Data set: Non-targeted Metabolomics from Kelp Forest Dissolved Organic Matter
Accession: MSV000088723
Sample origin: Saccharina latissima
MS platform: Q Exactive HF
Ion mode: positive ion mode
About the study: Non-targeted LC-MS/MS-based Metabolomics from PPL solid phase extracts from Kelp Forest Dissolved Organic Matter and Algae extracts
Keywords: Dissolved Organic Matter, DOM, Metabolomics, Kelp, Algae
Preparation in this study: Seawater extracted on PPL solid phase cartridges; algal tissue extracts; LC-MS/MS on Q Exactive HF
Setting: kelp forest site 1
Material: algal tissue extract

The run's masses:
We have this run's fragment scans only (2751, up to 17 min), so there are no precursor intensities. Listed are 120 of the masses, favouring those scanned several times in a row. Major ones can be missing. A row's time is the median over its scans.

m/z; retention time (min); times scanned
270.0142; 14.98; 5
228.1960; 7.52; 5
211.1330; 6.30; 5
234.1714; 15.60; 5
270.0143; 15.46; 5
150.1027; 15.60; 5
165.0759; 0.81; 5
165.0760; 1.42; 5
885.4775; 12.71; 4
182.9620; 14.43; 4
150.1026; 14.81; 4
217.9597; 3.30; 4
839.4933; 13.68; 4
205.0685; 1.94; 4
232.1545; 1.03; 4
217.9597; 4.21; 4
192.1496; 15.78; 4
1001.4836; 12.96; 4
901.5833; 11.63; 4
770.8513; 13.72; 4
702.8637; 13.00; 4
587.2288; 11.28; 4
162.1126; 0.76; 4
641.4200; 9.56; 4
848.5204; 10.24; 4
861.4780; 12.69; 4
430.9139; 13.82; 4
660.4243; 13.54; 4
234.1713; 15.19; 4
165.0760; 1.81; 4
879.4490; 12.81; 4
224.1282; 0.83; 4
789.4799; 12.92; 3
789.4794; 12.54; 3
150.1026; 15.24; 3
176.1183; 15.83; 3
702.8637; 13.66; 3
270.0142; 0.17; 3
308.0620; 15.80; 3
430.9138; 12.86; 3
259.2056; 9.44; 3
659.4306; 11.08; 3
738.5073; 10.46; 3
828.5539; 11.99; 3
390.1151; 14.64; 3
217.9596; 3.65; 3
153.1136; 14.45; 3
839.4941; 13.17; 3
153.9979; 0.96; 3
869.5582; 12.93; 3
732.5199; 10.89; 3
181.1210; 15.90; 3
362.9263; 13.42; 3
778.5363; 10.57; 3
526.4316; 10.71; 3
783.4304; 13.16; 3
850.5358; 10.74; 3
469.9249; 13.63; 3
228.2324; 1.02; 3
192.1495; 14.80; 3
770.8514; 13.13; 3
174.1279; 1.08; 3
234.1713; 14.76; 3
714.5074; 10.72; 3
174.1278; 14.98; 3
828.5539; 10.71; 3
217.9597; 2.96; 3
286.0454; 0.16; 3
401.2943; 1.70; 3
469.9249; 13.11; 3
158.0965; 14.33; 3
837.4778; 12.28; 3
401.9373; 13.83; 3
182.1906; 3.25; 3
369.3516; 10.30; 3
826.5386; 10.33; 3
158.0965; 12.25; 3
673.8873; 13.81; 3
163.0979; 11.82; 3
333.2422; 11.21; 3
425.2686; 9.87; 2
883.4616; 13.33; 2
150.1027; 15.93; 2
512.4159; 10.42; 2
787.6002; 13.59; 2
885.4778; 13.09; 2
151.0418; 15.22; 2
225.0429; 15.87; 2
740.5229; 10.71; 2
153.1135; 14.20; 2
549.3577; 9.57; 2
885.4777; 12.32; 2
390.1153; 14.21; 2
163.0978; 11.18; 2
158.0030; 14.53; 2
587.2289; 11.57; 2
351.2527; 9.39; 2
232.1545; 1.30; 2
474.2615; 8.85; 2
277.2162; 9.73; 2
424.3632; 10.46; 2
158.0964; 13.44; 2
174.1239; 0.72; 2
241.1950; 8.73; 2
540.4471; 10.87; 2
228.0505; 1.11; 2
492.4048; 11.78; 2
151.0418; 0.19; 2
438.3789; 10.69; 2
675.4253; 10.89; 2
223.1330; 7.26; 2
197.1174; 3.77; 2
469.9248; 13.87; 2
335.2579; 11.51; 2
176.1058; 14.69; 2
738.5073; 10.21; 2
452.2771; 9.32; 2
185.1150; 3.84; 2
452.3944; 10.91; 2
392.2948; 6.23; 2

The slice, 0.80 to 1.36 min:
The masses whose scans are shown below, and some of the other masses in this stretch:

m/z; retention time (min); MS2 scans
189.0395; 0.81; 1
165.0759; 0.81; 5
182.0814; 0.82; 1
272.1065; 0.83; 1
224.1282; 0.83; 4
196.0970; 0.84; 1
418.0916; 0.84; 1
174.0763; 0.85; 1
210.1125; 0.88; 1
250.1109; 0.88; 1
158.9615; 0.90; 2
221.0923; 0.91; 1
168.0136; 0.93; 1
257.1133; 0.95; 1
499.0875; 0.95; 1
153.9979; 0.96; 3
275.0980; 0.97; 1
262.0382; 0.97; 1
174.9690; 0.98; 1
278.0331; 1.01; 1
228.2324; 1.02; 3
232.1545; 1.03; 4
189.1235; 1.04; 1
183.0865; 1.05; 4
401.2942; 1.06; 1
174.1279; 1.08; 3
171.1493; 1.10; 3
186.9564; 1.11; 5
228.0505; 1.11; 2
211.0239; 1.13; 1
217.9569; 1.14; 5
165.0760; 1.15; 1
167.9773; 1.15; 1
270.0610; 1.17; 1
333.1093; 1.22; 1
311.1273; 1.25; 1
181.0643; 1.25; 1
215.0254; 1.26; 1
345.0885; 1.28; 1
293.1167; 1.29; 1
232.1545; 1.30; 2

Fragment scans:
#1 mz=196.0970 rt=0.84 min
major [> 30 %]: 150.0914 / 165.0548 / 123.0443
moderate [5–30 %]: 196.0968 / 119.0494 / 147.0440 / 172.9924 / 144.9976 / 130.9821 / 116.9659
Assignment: [M+H]+ of N-Methyltyrosine (C10H13NO3); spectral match. CNC(Cc1ccc(O)cc1)C(=O)O Stereochemistry is not determined. Class: Organic acids and derivatives / Carboxylic acids and derivatives.
Annotated peaks:
  m/z 196.0968 precursor
  m/z 165.0548 C9H9O3+ loss of CH5N
  m/z 150.0914 C9H12NO+ loss of CH2O2
  m/z 147.0440 C9H7O2+
  m/z 123.0443 C7H7O2+ loss of C3H7NO
  m/z 119.0494 C8H7O+ loss of C2H7NO2

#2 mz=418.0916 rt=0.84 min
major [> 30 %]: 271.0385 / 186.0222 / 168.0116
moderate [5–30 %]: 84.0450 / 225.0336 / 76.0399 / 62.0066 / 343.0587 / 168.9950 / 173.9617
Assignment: Ranked ion formulas (unconfirmed): C15H20N3O9S+ 0.73. The first would be C15H19N3O9S as [M+H]+. Under C15H20N3O9S+: fragment formulas: 271.0385 C10H11N2O5S+, 225.0336 C9H9N2O3S+, 186.0222 C7H8NO3S+, 173.9617 C3N3O4S+, 168.0116 C7H6NO2S+, 84.0450 C4H6NO+, 76.0399 C2H6NO2+, 62.0066 CH4NS+. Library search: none.

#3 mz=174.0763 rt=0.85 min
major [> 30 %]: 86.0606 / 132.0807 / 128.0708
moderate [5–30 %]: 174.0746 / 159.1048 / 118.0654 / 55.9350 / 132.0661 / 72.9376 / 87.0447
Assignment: [M+H]+ of C7H11NO4; best candidate, uncertain: Oxaceprol, CC(=O)N1CC(O)CC1C(=O)O. Likely class: Carboxylic acids and derivatives.
Annotated peaks:
  m/z 174.0746 precursor
  m/z 132.0661 C5H10NO3+ loss of C2H2O
  m/z 128.0708 C6H10NO2+ loss of CH2O2
  m/z 87.0447 C4H7O2+ loss of C3H5NO2
  m/z 86.0606 C4H8NO+ loss of C3H4O3
Possible structures for C7H11NO4 [M+H]+ (probability):
  56% Oxaceprol, CC(=O)N1CC(O)CC1C(=O)O
  44% something else

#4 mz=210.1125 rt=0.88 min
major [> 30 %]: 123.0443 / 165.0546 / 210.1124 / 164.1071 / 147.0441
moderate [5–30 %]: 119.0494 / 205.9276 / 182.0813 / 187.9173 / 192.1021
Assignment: Likely formula C11H15NO3 ([M+H]+, ion C11H16NO3+). Likely class: Carboxylic acids and derivatives.
Annotated peaks:
  m/z 210.1124 precursor
  m/z 192.1021 C11H14NO2+ loss of H2O
  m/z 182.0813 C9H12NO3+ loss of C2H4
  m/z 165.0546 C9H9O3+ loss of C2H7N
  m/z 164.1071 C10H14NO+ loss of CH2O2
  m/z 147.0441 C9H7O2+
  m/z 123.0443 C7H7O2+ loss of C4H9NO
  m/z 119.0494 C8H7O+ loss of C3H9NO2
Possible structures for C11H15NO3 [M+H]+ (probability):
  23% CN(C)C(Cc1ccc(O)cc1)C(=O)O
  77% something else

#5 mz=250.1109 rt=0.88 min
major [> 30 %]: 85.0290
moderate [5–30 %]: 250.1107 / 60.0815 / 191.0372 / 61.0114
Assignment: Likely formula C10H19NO4S ([M+H]+, ion C10H20NO4S+).
Annotated peaks:
  m/z 250.1107 precursor
  m/z 191.0372 C7H11O4S+ loss of C3H9N
  m/z 85.0290 C4H5O2+
  m/z 61.0114 C2H5S+
  m/z 60.0815 C3H10N+

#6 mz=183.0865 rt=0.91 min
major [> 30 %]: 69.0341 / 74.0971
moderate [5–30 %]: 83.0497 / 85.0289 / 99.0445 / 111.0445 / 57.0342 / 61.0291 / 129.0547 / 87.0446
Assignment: C6H14O6, [M+H]+: Mannitol or an isomer (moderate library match). OCC(O)C(O)C(O)C(O)CO. Class: Organic oxygen compounds / Organooxygen compounds.
Annotated peaks:
  m/z 129.0547 C6H9O3+ loss of 3 H2O
  m/z 111.0445 C6H7O2+
  m/z 99.0445 C5H7O2+
  m/z 87.0446 C4H7O2+
  m/z 85.0289 C4H5O2+
  m/z 83.0497 C5H7O+
  m/z 69.0341 C4H5O+
  m/z 61.0291 C2H5O2+
  m/z 57.0342 C3H5O+

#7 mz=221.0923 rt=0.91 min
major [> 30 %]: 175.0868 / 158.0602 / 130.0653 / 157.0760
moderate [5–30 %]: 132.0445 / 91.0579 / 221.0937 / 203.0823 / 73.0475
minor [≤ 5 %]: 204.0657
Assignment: Likely formula C11H12N2O3 ([M+H]+, ion C11H13N2O3+). Likely class: Indoles and derivatives.
Annotated peaks:
  m/z 221.0937 precursor
  m/z 204.0657 C11H10NO3+ loss of NH3
  m/z 203.0823 C11H11N2O2+ loss of H2O
  m/z 175.0868 C10H11N2O+ loss of CH2O2
  m/z 158.0602 C10H8NO+ loss of CH5NO2
  m/z 157.0760 C10H9N2+ loss of CH2O2 + H2O
  m/z 132.0445 C8H6NO+ loss of C3H7NO2
  m/z 130.0653 C9H8N+ loss of C2H5NO3
Possible structures for C11H12N2O3 [M+H]+ (probability):
  38% Oxindolylalanine, NC(CC1C(=O)Nc2ccccc21)C(=O)O
  4% O=C(O)C1CC2c3ccccc3NOC2N1
  4% 2-(3-amino-2-oxo-3,4-dihydro-1H-quinolin-4-yl)acetic acid, NC1C(=O)Nc2ccccc2C1CC(=O)O
  3% O=C(O)C1CC2(O)c3ccccc3NC2N1
  51% something else

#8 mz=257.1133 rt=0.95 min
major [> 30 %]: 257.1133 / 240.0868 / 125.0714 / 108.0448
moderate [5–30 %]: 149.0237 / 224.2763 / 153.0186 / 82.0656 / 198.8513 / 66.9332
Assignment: [M+H]+ of C11H16N2O5; best candidate, uncertain: 1-(beta-Ribofuranosyl)-1,4-dihydronicotinamide, NC(=O)C1=CN(C2OC(CO)C(O)C2O)C=CC1.
Annotated peaks:
  m/z 257.1133 precursor
  m/z 240.0868 C11H14NO5+ loss of NH3
  m/z 153.0186 C7H5O4+
  m/z 149.0237 C8H5O3+
  m/z 125.0714 C6H9N2O+
  m/z 108.0448 C6H6NO+
  m/z 82.0656 C5H8N+
Possible structures for C11H16N2O5 [M+H]+ (probability):
  57% 1-(beta-Ribofuranosyl)-1,4-dihydronicotinamide, NC(=O)C1=CN(C2OC(CO)C(O)C2O)C=CC1
  3% NC(=O)C1=CN(C2(O)COC(CO)C2O)C=CC1
  40% something else

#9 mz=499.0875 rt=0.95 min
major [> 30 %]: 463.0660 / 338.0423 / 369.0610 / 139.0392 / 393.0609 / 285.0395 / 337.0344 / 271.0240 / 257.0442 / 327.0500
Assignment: Likely formula C24H18O12 ([M+H]+, ion C24H19O12+).
Annotated peaks:
  m/z 463.0660 C24H15O10+ loss of 2 H2O
  m/z 393.0609 C21H13O8+
  m/z 369.0610 C19H13O8+
  m/z 338.0423 C18H10O7+•
  m/z 327.0500 C17H11O7+
  m/z 285.0395 C15H9O6+
  m/z 139.0392 C7H7O3+
Possible structures for C24H18O12 [M+H]+ (probability):
  24% 2,4,6-tris(2,4,6-trihydroxyphenyl)benzene-1,3,5-triol, Oc1cc(O)c(-c2c(O)c(-c3c(O)cc(O)cc3O)c(O)c(-c3c(O)cc(O)cc3O)c2O)c(O)c1
  6% Oc1cc(O)cc(Oc2c(O)cc(O)c(-c3c(O)cc(O)c(-c4c(O)cc(O)cc4O)c3O)c2O)c1
  5% 2,4,6-tris(2,3,4-trihydroxyphenyl)benzene-1,3,5-triol, Oc1ccc(-c2c(O)c(-c3ccc(O)c(O)c3O)c(O)c(-c3ccc(O)c(O)c3O)c2O)c(O)c1O
  65% something else

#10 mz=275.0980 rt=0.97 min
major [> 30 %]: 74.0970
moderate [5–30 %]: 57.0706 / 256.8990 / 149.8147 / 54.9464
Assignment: By mass alone: 74.0970 C4H12N+, 57.0706 C4H9+. No confident formula. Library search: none.

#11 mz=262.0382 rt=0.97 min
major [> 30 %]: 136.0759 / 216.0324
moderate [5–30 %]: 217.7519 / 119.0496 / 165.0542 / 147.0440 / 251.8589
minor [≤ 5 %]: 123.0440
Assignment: [M+H]+ of C9H11NO6S, probably tyrosine O-sulfate, NC(Cc1ccc(OS(=O)(=O)O)cc1)C(=O)O. Likely class: Carboxylic acids and derivatives.
Annotated peaks:
  m/z 216.0324 C8H10NO4S+ loss of CH2O2
  m/z 165.0542 C9H9O3+ loss of H3NO3S
  m/z 136.0759 C8H10NO+ tyrosine immonium
  m/z 123.0440 C7H7O2+
  m/z 119.0496 C8H7O+
Possible structures for C9H11NO6S [M+H]+ (probability):
  76% tyrosine O-sulfate, NC(Cc1ccc(OS(=O)(=O)O)cc1)C(=O)O
  24% something else

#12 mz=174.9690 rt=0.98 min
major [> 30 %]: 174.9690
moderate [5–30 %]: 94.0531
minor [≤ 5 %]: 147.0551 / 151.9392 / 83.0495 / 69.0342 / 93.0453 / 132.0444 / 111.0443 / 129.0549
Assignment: No confident formula. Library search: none.

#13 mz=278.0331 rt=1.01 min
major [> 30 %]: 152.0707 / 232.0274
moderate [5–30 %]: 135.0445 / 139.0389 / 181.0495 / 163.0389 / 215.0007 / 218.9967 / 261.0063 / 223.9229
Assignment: Likely formula C9H11NO7S ([M+H]+, ion C9H12NO7S+). Likely class: Carboxylic acids and derivatives.
Annotated peaks:
  m/z 261.0063 C9H9O7S+ loss of NH3
  m/z 232.0274 C8H10NO5S+ loss of CH2O2
  m/z 218.9967 C7H7O6S+ loss of C2H5NO
  m/z 215.0007 C8H7O5S+ loss of CH5NO2
  m/z 181.0495 C9H9O4+ loss of H3NO3S
  m/z 152.0707 C8H10NO2+
  m/z 139.0389 C7H7O3+
  m/z 135.0445 C8H7O2+
Possible structures for C9H11NO7S [M+H]+ (probability):
  18% DOPA sulfate, NC(Cc1ccc(O)c(OS(=O)(=O)O)c1)C(=O)O
  82% something else

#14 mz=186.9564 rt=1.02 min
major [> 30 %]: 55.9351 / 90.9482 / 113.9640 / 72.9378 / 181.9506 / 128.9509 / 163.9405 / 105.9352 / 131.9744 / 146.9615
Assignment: Reads as inorganic or metal-containing ion.

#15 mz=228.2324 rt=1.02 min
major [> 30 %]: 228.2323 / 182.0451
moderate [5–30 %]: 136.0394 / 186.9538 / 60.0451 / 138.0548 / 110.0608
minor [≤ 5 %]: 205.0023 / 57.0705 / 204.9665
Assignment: Tentative composition C14H30NO+. The call may need more than this one scan.

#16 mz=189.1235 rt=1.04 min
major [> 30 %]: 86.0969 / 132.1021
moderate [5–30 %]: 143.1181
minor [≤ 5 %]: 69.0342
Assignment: Likely formula C8H16N2O3 ([M+H]+, ion C8H17N2O3+). Likely class: Carboxylic acids and derivatives.
Annotated peaks:
  m/z 143.1181 C7H15N2O+ loss of CH2O2
  m/z 132.1021 C6H14NO2+ loss of C2H3NO
  m/z 86.0969 C5H12N+
  m/z 69.0342 C4H5O+
Possible structures for C8H16N2O3 [M+H]+ (probability):
  15% Gly-Ile, CCC(C)C(NC(=O)CN)C(=O)O
  12% Gly-Leu, CC(C)CC(NC(=O)CN)C(=O)O
  73% something else

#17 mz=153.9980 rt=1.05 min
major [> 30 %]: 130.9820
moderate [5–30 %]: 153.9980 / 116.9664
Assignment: Reads as inorganic or metal-containing ion.

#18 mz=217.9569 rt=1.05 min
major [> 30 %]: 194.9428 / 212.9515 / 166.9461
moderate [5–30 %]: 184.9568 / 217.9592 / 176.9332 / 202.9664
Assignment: Reads as inorganic or metal-containing ion.

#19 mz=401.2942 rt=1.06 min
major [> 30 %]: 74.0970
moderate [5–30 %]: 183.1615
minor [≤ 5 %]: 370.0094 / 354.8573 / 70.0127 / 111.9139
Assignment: By mass alone: 74.0970 C4H12N+. Ranked ion formulas (unconfirmed): C28H37N2+ 0.09. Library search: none.

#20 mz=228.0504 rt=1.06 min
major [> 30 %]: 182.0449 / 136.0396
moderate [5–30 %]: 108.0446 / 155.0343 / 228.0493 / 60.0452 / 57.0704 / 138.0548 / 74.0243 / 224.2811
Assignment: Likely formula C9H9NO6 ([M+H]+, ion C9H10NO6+). Likely class: Carboxylic acids and derivatives.
Annotated peaks:
  m/z 228.0493 precursor
  m/z 182.0449 C8H8NO4+ loss of CH2O2
  m/z 155.0343 C7H7O4+ loss of C2H3NO2
  m/z 138.0548 C7H8NO2+ loss of C2H2O4
  m/z 136.0396 C7H6NO2+ loss of C2H4O4
  m/z 108.0446 C6H6NO+
  m/z 74.0243 C2H4NO2+
  m/z 60.0452 C2H6NO+
Possible structures for C9H9NO6 [M+H]+ (probability):
  31% Stizolobic acid, NC(Cc1cc(C(=O)O)oc(=O)c1)C(=O)O
  6% Stizolobinic acid, NC(Cc1ccc(C(=O)O)oc1=O)C(=O)O
  63% something else

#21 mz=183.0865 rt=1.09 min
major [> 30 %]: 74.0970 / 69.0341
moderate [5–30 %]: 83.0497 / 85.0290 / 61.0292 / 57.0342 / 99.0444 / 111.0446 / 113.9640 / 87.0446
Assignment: The ion is C6H15O6+. Likely class: Organooxygen compounds.
Annotated peaks:
  m/z 111.0446 C6H7O2+
  m/z 99.0444 C5H7O2+
  m/z 87.0446 C4H7O2+
  m/z 85.0290 C4H5O2+
  m/z 83.0497 C5H7O+
  m/z 69.0341 C4H5O+
  m/z 61.0292 C2H5O2+
  m/z 57.0342 C3H5O+

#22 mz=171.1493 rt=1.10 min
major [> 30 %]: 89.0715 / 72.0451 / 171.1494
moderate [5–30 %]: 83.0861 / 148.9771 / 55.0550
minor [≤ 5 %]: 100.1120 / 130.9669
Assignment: Likely formula C9H18N2O ([M+H]+, ion C9H19N2O+).
Annotated peaks:
  m/z 171.1494 precursor
  m/z 100.1120 C6H14N+ loss of C3H5NO
  m/z 89.0715 C3H9N2O+ loss of C6H10
  m/z 83.0861 C6H11+ loss of C3H8N2O
  m/z 72.0451 C3H6NO+ loss of C6H13N
  m/z 55.0550 C4H7+
Possible structures for C9H18N2O [M+H]+ (probability):
  14% 3-Cyclohexyl-1,1-dimethylurea, CN(C)C(=O)NC1CCCCC1
  86% something else

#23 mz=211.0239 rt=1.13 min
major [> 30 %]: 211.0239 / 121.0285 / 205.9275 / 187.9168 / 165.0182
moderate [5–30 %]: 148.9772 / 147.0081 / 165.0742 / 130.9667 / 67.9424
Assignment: The ion is C9H7O6+.

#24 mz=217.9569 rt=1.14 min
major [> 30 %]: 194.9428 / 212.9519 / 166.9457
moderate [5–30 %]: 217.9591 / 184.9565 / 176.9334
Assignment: Reads as inorganic or metal-containing ion.

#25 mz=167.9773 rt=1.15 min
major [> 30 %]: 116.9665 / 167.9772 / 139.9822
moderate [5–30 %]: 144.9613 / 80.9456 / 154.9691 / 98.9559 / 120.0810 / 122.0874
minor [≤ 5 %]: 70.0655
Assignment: Reads as inorganic or metal-containing ion.

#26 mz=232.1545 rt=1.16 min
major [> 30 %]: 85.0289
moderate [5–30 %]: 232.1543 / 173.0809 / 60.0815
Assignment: Lipid CAR 4:0 (C11H22NO4, [M]+), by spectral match. Class: acylcarnitine.
Annotated peaks:
  m/z 232.1543 precursor
  m/z 173.0809 C8H13O4+ loss of C3H9N
  m/z 85.0289 C4H5O2+
  m/z 60.0815 C3H10N+

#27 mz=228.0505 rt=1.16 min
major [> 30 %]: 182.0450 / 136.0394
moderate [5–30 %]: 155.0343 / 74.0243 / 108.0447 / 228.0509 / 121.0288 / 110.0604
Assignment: The ion is C9H10NO6+. Likely class: Carboxylic acids and derivatives.
Annotated peaks:
  m/z 228.0509 precursor
  m/z 182.0450 C8H8NO4+ loss of CH2O2
  m/z 155.0343 C7H7O4+ loss of C2H3NO2
  m/z 136.0394 C7H6NO2+ loss of C2H4O4
  m/z 121.0288 C7H5O2+
  m/z 110.0604 C6H8NO+
  m/z 108.0447 C6H6NO+
  m/z 74.0243 C2H4NO2+

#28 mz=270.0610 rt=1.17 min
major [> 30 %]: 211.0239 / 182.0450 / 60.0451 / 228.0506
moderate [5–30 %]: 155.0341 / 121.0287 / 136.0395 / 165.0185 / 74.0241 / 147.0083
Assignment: Likely formula C11H11NO7 ([M+H]+, ion C11H12NO7+). Likely class: Carboxylic acids and derivatives.
Annotated peaks:
  m/z 228.0506 C9H10NO6+ loss of C2H2O
  m/z 211.0239 C9H7O6+ loss of C2H5NO
  m/z 182.0450 C8H8NO4+ loss of C3H4O3
  m/z 165.0185 C8H5O4+
  m/z 155.0341 C7H7O4+
  m/z 136.0395 C7H6NO2+
  m/z 121.0287 C7H5O2+
  m/z 74.0241 C2H4NO2+
  m/z 60.0451 C2H6NO+
Possible structures for C11H11NO7 [M+H]+ (probability):
  15% CC(=O)NC(Cc1cc(C(=O)O)oc(=O)c1)C(=O)O (in silico)
  85% something else

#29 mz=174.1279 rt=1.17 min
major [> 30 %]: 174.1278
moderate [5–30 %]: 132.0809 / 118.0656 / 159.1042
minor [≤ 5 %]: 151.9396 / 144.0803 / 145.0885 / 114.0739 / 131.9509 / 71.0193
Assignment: [M+H]+ of C12H15N, probably 2,2,4-Trimethyl-1,2-dihydroquinoline, CC1=CC(C)(C)Nc2ccccc21.
Annotated peaks:
  m/z 174.1278 precursor
  m/z 159.1042 C11H13N+•
  m/z 145.0885 C10H11N+•
  m/z 144.0803 C10H10N+ loss of C2H6
  m/z 132.0809 C9H10N+ loss of C3H6
  m/z 118.0656 C8H8N+ loss of C4H8
Possible structures for C12H15N [M+H]+ (probability):
  80% 2,2,4-Trimethyl-1,2-dihydroquinoline, CC1=CC(C)(C)Nc2ccccc21
  20% something else

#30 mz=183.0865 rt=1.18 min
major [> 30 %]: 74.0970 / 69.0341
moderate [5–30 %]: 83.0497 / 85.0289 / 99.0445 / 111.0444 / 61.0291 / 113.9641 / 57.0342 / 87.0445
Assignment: The ion is C6H15O6+. Likely class: Organooxygen compounds.
Annotated peaks:
  m/z 111.0444 C6H7O2+
  m/z 99.0445 C5H7O2+
  m/z 87.0445 C4H7O2+
  m/z 85.0289 C4H5O2+
  m/z 83.0497 C5H7O+
  m/z 69.0341 C4H5O+
  m/z 61.0291 C2H5O2+
  m/z 57.0342 C3H5O+

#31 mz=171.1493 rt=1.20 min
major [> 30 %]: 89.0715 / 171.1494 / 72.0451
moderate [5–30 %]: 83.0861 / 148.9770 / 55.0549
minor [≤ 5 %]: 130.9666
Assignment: Likely formula C9H18N2O ([M+H]+, ion C9H19N2O+).
Annotated peaks:
  m/z 171.1494 precursor
  m/z 89.0715 C3H9N2O+ loss of C6H10
  m/z 83.0861 C6H11+ loss of C3H8N2O
  m/z 72.0451 C3H6NO+ loss of C6H13N
  m/z 55.0549 C4H7+
Possible structures for C9H18N2O [M+H]+ (probability):
  14% 3-Cyclohexyl-1,1-dimethylurea, CN(C)C(=O)NC1CCCCC1
  86% something else

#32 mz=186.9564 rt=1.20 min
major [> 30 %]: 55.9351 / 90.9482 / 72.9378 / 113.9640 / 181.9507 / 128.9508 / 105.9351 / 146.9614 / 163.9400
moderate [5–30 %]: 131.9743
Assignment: Reads as inorganic or metal-containing ion.

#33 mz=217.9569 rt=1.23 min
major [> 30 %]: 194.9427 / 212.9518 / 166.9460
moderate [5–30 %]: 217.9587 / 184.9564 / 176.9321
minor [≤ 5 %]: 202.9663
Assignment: Reads as inorganic or metal-containing ion.

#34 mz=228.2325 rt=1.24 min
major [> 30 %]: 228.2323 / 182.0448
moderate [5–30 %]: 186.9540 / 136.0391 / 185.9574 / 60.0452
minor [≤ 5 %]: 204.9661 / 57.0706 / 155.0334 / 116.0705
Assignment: Tentative composition C14H30NO+. The call may need more than this one scan.

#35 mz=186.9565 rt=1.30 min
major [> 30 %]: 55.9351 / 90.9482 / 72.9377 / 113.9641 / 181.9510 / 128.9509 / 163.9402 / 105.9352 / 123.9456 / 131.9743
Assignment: Reads as inorganic or metal-containing ion.

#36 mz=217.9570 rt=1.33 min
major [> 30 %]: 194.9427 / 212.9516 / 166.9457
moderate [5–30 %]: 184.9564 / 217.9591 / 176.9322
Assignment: Reads as inorganic or metal-containing ion.

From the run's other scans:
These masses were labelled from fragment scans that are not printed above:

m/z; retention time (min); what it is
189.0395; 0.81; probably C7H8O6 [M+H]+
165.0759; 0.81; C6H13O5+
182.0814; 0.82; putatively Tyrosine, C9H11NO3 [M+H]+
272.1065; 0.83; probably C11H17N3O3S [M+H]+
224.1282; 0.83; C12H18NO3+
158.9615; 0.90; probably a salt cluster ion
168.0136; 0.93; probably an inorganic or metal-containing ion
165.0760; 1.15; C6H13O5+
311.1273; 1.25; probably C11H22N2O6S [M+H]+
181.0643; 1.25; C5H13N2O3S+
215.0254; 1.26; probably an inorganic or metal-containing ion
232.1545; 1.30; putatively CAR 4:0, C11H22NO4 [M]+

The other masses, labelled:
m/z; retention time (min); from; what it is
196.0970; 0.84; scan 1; putatively N-Methyltyrosine, C10H13NO3 [M+H]+
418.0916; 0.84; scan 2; unknown
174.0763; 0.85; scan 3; tentatively Oxaceprol, C7H11NO4 [M+H]+
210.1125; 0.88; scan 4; probably C11H15NO3 [M+H]+
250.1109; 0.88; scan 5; probably C10H19NO4S [M+H]+
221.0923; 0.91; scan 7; probably C11H12N2O3 [M+H]+
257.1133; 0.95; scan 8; tentatively 1-(beta-Ribofuranosyl)-1,4-dihydronicotinamide, C11H16N2O5 [M+H]+
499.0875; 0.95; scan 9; probably C24H18O12 [M+H]+
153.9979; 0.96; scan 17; probably an inorganic or metal-containing ion
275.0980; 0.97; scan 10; unknown
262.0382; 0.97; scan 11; likely tyrosine O-sulfate, C9H11NO6S [M+H]+
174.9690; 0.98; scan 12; unknown
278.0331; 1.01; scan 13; probably C9H11NO7S [M+H]+
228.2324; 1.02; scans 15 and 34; tentatively C14H30NO+
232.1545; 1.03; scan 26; putatively CAR 4:0, C11H22NO4 [M]+
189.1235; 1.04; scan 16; probably C8H16N2O3 [M+H]+
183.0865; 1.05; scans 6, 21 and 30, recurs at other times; tentatively Mannitol or an isomer, C6H14O6 [M+H]+ (perhaps background, or a peak's tail)
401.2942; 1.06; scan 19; unknown
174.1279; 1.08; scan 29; likely 2,2,4-Trimethyl-1,2-dihydroquinoline, C12H15N [M+H]+, usually a lab contaminant
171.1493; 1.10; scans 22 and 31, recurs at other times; probably C9H18N2O [M+H]+ (perhaps background, or a peak's tail)
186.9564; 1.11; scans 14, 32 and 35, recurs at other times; probably an inorganic or metal-containing ion (perhaps background, or a peak's tail)
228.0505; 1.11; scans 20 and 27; probably C9H9NO6 [M+H]+
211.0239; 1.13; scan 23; probably C9H7O6+
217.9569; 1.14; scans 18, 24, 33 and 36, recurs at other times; probably an inorganic or metal-containing ion (perhaps background, or a peak's tail)
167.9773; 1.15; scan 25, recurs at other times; probably an inorganic or metal-containing ion (perhaps background, or a peak's tail)
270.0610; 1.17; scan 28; probably C11H11NO7 [M+H]+
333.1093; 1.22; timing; probably [M+Na]+ of the molecule that gives 311.1273 (C11H22N2O6S)
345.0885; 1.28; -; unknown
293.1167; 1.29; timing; probably [M+H-H2O]+ of the molecule that gives 311.1273 (C11H22N2O6S)

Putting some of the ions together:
- At 1.25 min, 3 masses probably come from one molecule, C11H22N2O6S: 311.1273 [M+H]+, 333.1093 [M+Na]+ and 293.1167 [M+H-H2O]+.